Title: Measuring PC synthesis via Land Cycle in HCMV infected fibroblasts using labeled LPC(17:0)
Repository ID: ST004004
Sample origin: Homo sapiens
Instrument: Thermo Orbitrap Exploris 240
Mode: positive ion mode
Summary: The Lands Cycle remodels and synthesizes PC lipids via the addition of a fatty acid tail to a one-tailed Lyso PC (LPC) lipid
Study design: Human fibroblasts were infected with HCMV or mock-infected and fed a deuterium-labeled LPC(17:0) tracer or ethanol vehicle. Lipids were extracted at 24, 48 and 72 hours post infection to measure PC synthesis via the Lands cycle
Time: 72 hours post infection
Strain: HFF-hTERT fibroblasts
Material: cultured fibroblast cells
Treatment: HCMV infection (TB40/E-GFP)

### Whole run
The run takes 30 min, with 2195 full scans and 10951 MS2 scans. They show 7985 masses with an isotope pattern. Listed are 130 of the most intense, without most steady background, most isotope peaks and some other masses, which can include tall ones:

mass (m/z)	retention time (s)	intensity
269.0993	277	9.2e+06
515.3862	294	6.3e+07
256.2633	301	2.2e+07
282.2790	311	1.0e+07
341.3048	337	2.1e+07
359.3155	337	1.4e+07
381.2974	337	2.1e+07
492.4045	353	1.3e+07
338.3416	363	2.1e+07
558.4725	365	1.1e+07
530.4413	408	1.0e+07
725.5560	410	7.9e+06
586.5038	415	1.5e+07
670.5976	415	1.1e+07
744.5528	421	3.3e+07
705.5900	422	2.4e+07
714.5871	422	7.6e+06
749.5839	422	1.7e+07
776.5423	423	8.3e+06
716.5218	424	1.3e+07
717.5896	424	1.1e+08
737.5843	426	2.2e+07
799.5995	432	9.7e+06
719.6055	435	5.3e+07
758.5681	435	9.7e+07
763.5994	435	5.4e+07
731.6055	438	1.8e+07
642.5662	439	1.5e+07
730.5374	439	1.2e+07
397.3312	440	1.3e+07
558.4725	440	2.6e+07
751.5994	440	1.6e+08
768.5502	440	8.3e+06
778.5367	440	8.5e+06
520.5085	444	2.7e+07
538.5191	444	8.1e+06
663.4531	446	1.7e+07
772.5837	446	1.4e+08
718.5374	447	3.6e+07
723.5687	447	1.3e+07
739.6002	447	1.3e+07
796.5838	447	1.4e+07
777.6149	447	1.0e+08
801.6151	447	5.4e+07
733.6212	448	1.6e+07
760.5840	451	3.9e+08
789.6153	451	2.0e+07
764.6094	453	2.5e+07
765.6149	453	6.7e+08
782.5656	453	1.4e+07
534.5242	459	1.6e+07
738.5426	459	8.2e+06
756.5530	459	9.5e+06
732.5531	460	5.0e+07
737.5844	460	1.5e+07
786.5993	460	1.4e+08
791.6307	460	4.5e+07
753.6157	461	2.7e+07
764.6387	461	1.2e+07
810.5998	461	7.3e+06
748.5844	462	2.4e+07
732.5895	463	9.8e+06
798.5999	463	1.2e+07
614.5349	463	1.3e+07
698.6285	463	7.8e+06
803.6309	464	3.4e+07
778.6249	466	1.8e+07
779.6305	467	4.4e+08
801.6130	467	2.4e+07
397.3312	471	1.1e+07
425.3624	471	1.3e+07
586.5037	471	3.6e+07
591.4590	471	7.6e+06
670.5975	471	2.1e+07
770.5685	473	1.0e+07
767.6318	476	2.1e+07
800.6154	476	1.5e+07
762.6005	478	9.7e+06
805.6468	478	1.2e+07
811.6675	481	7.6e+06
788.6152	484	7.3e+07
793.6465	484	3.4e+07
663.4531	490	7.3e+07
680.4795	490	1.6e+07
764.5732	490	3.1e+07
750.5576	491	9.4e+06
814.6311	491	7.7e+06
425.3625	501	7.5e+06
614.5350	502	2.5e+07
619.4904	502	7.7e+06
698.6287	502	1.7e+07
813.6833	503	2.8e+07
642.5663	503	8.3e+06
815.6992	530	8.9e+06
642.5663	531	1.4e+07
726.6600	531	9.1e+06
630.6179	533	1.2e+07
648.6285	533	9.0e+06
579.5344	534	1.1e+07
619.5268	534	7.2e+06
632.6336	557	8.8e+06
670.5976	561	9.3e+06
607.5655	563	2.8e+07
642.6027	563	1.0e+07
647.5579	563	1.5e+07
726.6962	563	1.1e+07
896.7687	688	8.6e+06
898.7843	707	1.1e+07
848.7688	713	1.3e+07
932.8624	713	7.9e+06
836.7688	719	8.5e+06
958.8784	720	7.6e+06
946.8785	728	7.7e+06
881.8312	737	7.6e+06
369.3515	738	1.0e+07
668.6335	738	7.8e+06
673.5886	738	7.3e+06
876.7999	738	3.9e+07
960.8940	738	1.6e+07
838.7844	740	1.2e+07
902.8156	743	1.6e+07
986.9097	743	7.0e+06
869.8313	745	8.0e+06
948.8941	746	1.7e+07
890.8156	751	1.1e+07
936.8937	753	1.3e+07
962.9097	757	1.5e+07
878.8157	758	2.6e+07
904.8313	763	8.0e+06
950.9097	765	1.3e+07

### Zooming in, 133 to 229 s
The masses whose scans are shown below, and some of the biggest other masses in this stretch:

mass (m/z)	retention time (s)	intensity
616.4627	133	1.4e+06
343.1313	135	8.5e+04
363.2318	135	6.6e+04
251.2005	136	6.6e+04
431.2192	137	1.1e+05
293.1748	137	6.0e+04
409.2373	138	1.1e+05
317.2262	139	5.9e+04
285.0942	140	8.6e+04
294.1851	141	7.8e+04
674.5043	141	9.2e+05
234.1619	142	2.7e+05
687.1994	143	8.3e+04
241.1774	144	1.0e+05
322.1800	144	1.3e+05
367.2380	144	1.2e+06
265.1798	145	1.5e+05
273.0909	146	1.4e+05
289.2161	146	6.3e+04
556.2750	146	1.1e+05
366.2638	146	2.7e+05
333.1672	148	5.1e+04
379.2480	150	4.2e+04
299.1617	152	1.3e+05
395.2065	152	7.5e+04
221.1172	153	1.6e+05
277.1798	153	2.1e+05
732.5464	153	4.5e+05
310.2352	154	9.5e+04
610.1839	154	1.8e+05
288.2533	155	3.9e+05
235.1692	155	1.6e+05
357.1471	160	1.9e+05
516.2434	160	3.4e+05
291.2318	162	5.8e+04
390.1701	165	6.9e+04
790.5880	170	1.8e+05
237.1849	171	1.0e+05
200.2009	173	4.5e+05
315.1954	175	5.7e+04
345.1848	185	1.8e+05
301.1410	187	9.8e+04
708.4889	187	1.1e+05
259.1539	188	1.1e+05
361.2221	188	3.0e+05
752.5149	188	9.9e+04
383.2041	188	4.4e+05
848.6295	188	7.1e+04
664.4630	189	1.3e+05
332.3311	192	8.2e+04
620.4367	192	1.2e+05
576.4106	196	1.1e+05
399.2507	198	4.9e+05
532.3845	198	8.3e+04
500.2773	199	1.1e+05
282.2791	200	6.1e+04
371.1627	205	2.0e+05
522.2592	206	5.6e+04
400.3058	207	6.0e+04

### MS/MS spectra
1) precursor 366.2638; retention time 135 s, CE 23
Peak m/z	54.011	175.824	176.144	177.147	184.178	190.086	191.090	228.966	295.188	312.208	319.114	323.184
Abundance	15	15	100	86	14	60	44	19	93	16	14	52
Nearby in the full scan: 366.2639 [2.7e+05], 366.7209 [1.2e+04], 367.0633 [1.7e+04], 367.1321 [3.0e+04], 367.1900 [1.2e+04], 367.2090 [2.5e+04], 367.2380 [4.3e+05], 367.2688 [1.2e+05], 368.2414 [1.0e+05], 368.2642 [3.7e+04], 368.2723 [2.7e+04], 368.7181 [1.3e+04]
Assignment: Ion formula probably C21H36NO4+.

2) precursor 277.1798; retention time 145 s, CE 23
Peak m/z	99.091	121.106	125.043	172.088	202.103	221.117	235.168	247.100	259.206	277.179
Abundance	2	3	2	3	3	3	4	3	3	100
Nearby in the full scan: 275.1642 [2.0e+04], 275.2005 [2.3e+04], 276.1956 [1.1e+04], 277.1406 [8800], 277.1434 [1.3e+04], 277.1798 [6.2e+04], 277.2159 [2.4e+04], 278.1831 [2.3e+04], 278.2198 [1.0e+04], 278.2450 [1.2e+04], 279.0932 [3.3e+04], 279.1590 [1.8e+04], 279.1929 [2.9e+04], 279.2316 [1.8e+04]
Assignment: The ion is C17H25O3+. This scan alone may not settle the call.

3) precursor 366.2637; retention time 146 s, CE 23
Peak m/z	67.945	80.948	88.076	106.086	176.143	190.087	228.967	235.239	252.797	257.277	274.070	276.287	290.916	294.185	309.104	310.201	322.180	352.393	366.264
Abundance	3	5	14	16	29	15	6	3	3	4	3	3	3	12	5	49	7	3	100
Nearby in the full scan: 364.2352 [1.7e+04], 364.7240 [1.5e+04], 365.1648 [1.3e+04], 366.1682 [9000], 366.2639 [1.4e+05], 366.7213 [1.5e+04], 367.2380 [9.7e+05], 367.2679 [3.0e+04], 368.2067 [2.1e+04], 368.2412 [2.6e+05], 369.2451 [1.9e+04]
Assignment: Ion formula probably C21H36NO4+. This scan alone may not settle the call.
Peak formulas, by exact mass: 88.076 C4H10NO+ | 106.086 C4H12NO2+ | 176.143 C12H18N+ | 190.087 C11H12NO2+ | 310.201 C17H28NO4+ | 366.264 C21H36NO4+ precursor

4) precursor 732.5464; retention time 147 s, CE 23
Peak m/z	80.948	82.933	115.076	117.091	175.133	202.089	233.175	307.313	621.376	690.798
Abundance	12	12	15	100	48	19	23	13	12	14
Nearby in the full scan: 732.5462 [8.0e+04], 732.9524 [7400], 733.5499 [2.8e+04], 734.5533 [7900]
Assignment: Tentatively PPG (12), CC(O)COC(C)COC(C)COC(C)COC(C)COC(C)COC(C)COC(C)COC(C)COC(C)COC(C)COC(C)CO (C36H74O13, [M+NH4]+).
Ranked candidates for C36H74O13 [M+NH4]+: PPG (12), CC(O)COC(C)COC(C)COC(C)COC(C)COC(C)COC(C)COC(C)COC(C)COC(C)COC(C)COC(C)CO: 0.66 | something else: 0.34
Peak formulas, by exact mass: 115.076 C6H11O2+ | 117.091 C6H13O2+ | 175.133 C9H19O3+ | 233.175 C12H25O4+

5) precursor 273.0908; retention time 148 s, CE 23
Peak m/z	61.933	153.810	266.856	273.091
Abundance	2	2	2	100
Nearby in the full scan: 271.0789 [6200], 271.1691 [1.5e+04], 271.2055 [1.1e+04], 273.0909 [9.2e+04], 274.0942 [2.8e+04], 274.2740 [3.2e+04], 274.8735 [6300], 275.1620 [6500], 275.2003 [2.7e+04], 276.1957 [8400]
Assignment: Ion formula probably C19H13O2+.

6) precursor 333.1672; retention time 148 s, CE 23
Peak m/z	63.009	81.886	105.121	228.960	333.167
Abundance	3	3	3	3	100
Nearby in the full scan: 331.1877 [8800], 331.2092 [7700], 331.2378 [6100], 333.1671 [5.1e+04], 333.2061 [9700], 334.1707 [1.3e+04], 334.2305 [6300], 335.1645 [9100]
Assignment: Ion formula probably C17H26NaO5+. This ion alone may not settle the call.

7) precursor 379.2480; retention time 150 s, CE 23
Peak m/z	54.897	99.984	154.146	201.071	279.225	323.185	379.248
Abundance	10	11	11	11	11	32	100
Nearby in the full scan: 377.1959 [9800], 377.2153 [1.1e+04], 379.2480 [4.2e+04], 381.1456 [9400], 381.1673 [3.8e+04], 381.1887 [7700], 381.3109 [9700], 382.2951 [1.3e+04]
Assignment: Ion formula probably C22H35O5+. This ion alone may not settle the call.

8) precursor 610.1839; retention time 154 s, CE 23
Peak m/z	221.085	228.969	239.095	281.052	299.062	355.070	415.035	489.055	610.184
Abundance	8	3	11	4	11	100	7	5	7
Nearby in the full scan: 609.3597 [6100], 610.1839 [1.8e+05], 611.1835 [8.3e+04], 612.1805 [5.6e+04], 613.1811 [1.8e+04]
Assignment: Reads as siloxane background ion.

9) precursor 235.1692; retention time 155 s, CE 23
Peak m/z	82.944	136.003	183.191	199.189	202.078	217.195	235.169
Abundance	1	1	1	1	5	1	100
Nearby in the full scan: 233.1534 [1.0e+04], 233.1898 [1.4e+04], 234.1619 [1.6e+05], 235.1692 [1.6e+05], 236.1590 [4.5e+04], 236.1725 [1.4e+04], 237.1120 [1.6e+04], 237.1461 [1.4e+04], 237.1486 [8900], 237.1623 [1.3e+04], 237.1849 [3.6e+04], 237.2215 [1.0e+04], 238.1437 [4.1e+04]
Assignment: Ion formula probably C15H23O2+. This scan alone may not settle the call.

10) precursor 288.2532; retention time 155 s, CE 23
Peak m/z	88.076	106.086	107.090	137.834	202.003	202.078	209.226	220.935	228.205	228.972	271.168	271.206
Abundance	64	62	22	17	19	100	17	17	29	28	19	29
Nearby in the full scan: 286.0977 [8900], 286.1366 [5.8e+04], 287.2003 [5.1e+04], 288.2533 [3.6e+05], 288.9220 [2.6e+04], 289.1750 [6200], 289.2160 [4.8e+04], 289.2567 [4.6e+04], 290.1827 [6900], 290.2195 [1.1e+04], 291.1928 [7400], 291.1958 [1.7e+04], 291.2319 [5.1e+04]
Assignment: The ion is C16H34NO3+. Much of the strong signal is not assigned to this ion.

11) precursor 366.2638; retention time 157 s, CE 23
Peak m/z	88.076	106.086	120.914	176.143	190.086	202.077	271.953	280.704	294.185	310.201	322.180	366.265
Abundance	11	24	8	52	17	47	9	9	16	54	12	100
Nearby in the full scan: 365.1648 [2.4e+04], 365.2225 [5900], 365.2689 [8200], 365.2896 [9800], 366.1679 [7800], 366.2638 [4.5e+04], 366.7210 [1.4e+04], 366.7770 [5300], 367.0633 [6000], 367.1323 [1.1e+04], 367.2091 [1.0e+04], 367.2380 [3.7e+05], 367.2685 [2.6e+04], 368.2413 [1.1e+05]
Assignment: Losses from the precursor: C4H8 to 310.201.

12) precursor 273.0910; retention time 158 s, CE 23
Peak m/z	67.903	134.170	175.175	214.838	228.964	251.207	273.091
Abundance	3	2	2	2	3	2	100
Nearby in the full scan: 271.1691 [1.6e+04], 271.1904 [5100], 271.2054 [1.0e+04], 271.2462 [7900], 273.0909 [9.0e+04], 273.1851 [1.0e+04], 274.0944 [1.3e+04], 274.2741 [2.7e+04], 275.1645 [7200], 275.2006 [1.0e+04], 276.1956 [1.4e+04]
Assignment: Ion formula probably C19H13O2+. This scan alone may not settle the call.

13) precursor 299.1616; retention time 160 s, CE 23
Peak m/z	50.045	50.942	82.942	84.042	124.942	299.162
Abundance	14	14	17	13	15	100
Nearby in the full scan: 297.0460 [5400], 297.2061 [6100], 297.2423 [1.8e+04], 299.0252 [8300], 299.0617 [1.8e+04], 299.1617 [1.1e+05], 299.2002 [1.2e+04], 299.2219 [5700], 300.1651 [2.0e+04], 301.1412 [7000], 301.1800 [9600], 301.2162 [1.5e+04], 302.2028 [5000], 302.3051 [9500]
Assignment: The ion is C17H24NaO3+. This ion alone may not settle the call.

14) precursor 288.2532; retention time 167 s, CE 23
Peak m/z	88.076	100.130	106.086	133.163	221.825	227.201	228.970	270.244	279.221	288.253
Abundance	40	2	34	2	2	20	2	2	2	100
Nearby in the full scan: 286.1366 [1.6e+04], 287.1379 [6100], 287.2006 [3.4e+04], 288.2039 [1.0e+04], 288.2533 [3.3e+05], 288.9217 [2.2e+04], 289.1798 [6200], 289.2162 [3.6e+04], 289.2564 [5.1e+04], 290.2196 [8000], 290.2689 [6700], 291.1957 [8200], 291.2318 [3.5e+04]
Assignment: [M+H]+ of C16H33NO3: Lauryl diethanolamide, CCCCCCCCCCCC(=O)N(CCO)CCO, or an isomer much like it. Class: Fatty Acyls.
Ranked candidates for C16H33NO3 [M+H]+: Lauryl diethanolamide, CCCCCCCCCCCC(=O)N(CCO)CCO: 0.16 | something else: 0.84
Peak formulas, by exact mass: 88.076 C4H10NO+ | 106.086 C4H12NO2+ | 227.201 C14H27O2+ | 270.244 C16H32NO2+ | 288.253 C16H34NO3+ precursor

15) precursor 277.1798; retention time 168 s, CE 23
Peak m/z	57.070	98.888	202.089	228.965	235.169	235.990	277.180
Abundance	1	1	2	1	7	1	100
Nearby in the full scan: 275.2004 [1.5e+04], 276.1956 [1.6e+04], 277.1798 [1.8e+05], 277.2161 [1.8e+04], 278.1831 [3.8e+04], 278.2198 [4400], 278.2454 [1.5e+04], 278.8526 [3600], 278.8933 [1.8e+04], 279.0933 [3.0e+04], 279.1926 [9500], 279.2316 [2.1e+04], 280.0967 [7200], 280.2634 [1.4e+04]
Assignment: Ion formula probably C17H25O3+.
Ranked candidates for C17H24O3 [M+H]+: (6-tert-butyl-2,2,4-trimethyl-3H-1-benzofuran-5-yl) acetate, CC(=O)Oc1c(C(C)(C)C)cc2c(c1C)CC(C)(C)O2: 0.11 | (3,6-ditert-butyl-2-formylphenyl) acetate, CC(=O)Oc1c(C(C)(C)C)ccc(C(C)(C)C)c1C=O: 0.04 | (2,6-ditert-butyl-4-formylphenyl) acetate, CC(=O)Oc1c(C(C)(C)C)cc(C=O)cc1C(C)(C)C: 0.04 | something else: 0.81
Peak formulas, by exact mass: 57.070 C4H9+ | 235.169 C15H23O2+ | 277.180 C17H25O3+ precursor

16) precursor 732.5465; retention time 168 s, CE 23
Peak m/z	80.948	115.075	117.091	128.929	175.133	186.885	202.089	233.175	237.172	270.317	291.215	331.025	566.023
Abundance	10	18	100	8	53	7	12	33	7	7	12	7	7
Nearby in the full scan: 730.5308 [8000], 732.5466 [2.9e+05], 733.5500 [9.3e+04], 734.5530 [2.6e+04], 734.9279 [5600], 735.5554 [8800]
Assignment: Tentatively PPG (12), CC(O)COC(C)COC(C)COC(C)COC(C)COC(C)COC(C)COC(C)COC(C)COC(C)COC(C)COC(C)CO (C36H74O13, [M+NH4]+).
Ranked candidates for C36H74O13 [M+NH4]+: PPG (12), CC(O)COC(C)COC(C)COC(C)COC(C)COC(C)COC(C)COC(C)COC(C)COC(C)COC(C)COC(C)CO: 0.67 | something else: 0.33
Peak formulas, by exact mass: 115.075 C6H11O2+ | 117.091 C6H13O2+ | 175.133 C9H19O3+ | 233.175 C12H25O4+

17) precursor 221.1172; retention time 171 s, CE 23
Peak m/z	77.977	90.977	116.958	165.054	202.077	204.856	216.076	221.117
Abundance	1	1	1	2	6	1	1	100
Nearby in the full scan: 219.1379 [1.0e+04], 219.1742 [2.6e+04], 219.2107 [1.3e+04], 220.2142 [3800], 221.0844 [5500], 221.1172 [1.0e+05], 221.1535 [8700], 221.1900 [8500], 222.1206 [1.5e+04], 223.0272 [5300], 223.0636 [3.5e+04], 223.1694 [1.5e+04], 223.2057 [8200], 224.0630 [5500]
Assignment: The ion is C13H17O3+. This scan alone may not settle the call.

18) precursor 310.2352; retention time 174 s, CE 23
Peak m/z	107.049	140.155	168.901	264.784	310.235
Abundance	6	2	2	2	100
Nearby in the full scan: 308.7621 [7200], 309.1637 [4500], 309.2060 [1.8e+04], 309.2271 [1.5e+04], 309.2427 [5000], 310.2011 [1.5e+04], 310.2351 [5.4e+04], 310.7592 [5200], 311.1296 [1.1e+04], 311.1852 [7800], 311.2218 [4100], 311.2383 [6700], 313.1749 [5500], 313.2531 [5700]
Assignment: Elutes with scan 14, and together they fit one molecule, C16H33NO3, as [M+H]+ there and [M+Na]+ here. The ion is then C16H33NNaO3+.

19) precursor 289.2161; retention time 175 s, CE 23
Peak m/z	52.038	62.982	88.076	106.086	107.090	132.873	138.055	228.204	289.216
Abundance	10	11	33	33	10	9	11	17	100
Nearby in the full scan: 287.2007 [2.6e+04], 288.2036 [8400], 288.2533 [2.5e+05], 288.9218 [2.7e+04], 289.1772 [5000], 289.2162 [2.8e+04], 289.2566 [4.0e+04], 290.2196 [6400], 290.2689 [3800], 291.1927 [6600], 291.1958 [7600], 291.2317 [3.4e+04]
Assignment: Ion formula probably C19H29O2+. This scan alone may not settle the call. The spectrum may be mixed.

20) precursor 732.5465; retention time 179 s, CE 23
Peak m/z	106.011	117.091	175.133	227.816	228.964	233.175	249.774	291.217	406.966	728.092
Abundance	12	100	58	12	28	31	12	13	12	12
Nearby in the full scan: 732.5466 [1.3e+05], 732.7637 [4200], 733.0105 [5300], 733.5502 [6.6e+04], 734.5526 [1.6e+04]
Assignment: [M+NH4]+ of C36H74O13, probably PPG (12), CC(O)COC(C)COC(C)COC(C)COC(C)COC(C)COC(C)COC(C)COC(C)COC(C)COC(C)COC(C)CO. Class: Organooxygen compounds.
Ranked candidates for C36H74O13 [M+NH4]+: PPG (12), CC(O)COC(C)COC(C)COC(C)COC(C)COC(C)COC(C)COC(C)COC(C)COC(C)COC(C)COC(C)CO: 0.83 | something else: 0.17
Peak formulas, by exact mass: 117.091 C6H13O2+ | 175.133 C9H19O3+ | 233.175 C12H25O4+ | 291.217 C15H31O5+

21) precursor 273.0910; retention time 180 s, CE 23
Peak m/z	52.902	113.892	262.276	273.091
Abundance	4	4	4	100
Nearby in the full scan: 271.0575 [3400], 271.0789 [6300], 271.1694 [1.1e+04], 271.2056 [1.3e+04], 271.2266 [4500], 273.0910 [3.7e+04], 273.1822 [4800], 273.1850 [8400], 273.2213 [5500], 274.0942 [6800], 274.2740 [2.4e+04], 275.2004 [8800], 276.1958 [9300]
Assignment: Ion formula probably C19H13O2+. This scan alone may not settle the call.

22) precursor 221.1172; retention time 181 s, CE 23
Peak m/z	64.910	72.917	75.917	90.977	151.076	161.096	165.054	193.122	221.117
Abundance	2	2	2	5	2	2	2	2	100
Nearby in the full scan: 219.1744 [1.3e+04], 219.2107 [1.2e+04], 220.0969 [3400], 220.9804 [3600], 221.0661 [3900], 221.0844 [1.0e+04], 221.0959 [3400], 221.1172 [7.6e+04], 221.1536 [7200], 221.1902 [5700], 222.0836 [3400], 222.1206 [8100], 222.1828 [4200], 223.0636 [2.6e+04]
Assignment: Ion formula probably C13H17O3+. This scan alone may not settle the call.

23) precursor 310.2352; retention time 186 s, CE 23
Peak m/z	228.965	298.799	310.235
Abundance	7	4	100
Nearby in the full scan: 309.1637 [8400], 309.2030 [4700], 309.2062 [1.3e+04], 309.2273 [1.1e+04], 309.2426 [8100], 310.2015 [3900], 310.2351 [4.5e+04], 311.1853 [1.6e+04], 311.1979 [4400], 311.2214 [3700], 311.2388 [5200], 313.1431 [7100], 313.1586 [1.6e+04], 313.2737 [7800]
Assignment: This mass peaks at the same time as that of scan 14, and together they fit one molecule, C16H33NO3, as [M+H]+ there and [M+Na]+ here. So this ion is probably C16H33NNaO3+.

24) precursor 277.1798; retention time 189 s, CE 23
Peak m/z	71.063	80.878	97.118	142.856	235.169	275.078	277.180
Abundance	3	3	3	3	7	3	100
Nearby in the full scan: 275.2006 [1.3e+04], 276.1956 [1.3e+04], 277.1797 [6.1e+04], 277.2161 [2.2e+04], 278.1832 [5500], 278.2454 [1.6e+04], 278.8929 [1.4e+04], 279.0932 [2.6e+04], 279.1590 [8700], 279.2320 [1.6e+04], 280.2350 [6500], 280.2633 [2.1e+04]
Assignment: Ion formula probably C17H25O3+. This scan alone may not settle the call.

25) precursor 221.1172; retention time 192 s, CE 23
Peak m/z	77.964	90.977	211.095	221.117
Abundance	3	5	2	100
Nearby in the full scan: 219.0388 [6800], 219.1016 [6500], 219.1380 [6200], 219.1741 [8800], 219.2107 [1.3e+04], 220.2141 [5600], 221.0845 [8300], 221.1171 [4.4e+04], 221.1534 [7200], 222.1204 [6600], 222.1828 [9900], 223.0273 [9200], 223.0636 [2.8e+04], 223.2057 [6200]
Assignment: Ion formula probably C13H17O3+. This scan alone may not settle the call.

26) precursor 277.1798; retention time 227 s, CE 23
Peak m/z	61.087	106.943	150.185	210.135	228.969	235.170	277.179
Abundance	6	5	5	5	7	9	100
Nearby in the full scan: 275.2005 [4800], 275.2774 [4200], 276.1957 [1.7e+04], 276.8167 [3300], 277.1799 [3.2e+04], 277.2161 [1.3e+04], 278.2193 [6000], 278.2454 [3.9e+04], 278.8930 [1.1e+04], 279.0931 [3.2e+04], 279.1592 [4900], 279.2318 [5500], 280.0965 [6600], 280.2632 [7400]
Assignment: Ion formula probably C17H25O3+.

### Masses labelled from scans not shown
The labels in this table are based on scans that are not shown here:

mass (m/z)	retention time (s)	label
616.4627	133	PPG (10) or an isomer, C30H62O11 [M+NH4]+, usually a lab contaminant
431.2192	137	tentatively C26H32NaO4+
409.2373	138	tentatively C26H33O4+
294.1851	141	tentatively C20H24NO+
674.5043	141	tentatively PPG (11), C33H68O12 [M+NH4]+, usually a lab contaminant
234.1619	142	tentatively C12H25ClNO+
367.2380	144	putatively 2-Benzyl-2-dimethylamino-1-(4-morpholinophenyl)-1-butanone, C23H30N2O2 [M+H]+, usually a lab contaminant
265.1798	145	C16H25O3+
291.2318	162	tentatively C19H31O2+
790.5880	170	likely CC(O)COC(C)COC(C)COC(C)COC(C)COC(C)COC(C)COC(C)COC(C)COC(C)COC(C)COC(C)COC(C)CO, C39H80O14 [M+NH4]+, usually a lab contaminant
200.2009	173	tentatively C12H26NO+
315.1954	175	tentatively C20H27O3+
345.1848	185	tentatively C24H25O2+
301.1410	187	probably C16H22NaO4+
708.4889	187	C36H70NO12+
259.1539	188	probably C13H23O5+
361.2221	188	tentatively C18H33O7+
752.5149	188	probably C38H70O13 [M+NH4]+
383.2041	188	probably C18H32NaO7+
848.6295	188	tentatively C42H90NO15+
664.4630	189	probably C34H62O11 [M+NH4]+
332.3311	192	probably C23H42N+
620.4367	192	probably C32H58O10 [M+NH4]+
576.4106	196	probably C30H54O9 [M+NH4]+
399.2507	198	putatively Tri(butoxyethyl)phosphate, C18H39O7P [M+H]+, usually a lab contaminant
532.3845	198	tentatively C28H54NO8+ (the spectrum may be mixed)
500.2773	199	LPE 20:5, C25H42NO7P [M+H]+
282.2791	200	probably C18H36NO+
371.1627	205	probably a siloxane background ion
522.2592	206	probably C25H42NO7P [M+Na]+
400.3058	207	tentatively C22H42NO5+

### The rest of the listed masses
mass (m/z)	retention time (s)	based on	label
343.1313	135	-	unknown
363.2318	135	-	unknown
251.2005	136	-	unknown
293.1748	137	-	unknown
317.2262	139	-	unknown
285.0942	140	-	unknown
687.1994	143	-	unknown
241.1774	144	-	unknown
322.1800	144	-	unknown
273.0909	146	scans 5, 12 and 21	tentatively C19H13O2+
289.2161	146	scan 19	tentatively C19H29O2+ (the spectrum may be mixed)
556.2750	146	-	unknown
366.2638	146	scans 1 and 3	tentatively C21H36NO4+
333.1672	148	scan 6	tentatively C17H26NaO5+
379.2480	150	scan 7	tentatively C22H35O5+
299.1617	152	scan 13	probably C17H24NaO3+
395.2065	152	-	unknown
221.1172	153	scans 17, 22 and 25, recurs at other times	probably C13H17O3+ (perhaps background, or a peak's tail)
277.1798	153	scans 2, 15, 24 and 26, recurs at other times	probably C17H25O3+ (perhaps background, or a peak's tail)
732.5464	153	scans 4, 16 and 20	likely PPG (12), C36H74O13 [M+NH4]+, usually a lab contaminant
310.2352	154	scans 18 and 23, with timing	probably [M+Na]+ of the molecule that gives 288.2533 (Lauryl diethanolamide or an isomer), usually a lab contaminant
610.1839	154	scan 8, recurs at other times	probably a siloxane background ion (perhaps background, or a peak's tail)
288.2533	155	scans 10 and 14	Lauryl diethanolamide or an isomer, C16H33NO3 [M+H]+, usually a lab contaminant
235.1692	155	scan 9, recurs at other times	tentatively C15H23O2+ (perhaps background, or a peak's tail)
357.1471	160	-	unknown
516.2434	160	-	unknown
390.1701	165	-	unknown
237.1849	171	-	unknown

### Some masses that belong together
- At 155 s, 2 masses probably come from one molecule, Lauryl diethanolamide or an isomer (C16H33NO3), usually a lab contaminant: 288.2533 [M+H]+ and 310.2352 [M+Na]+.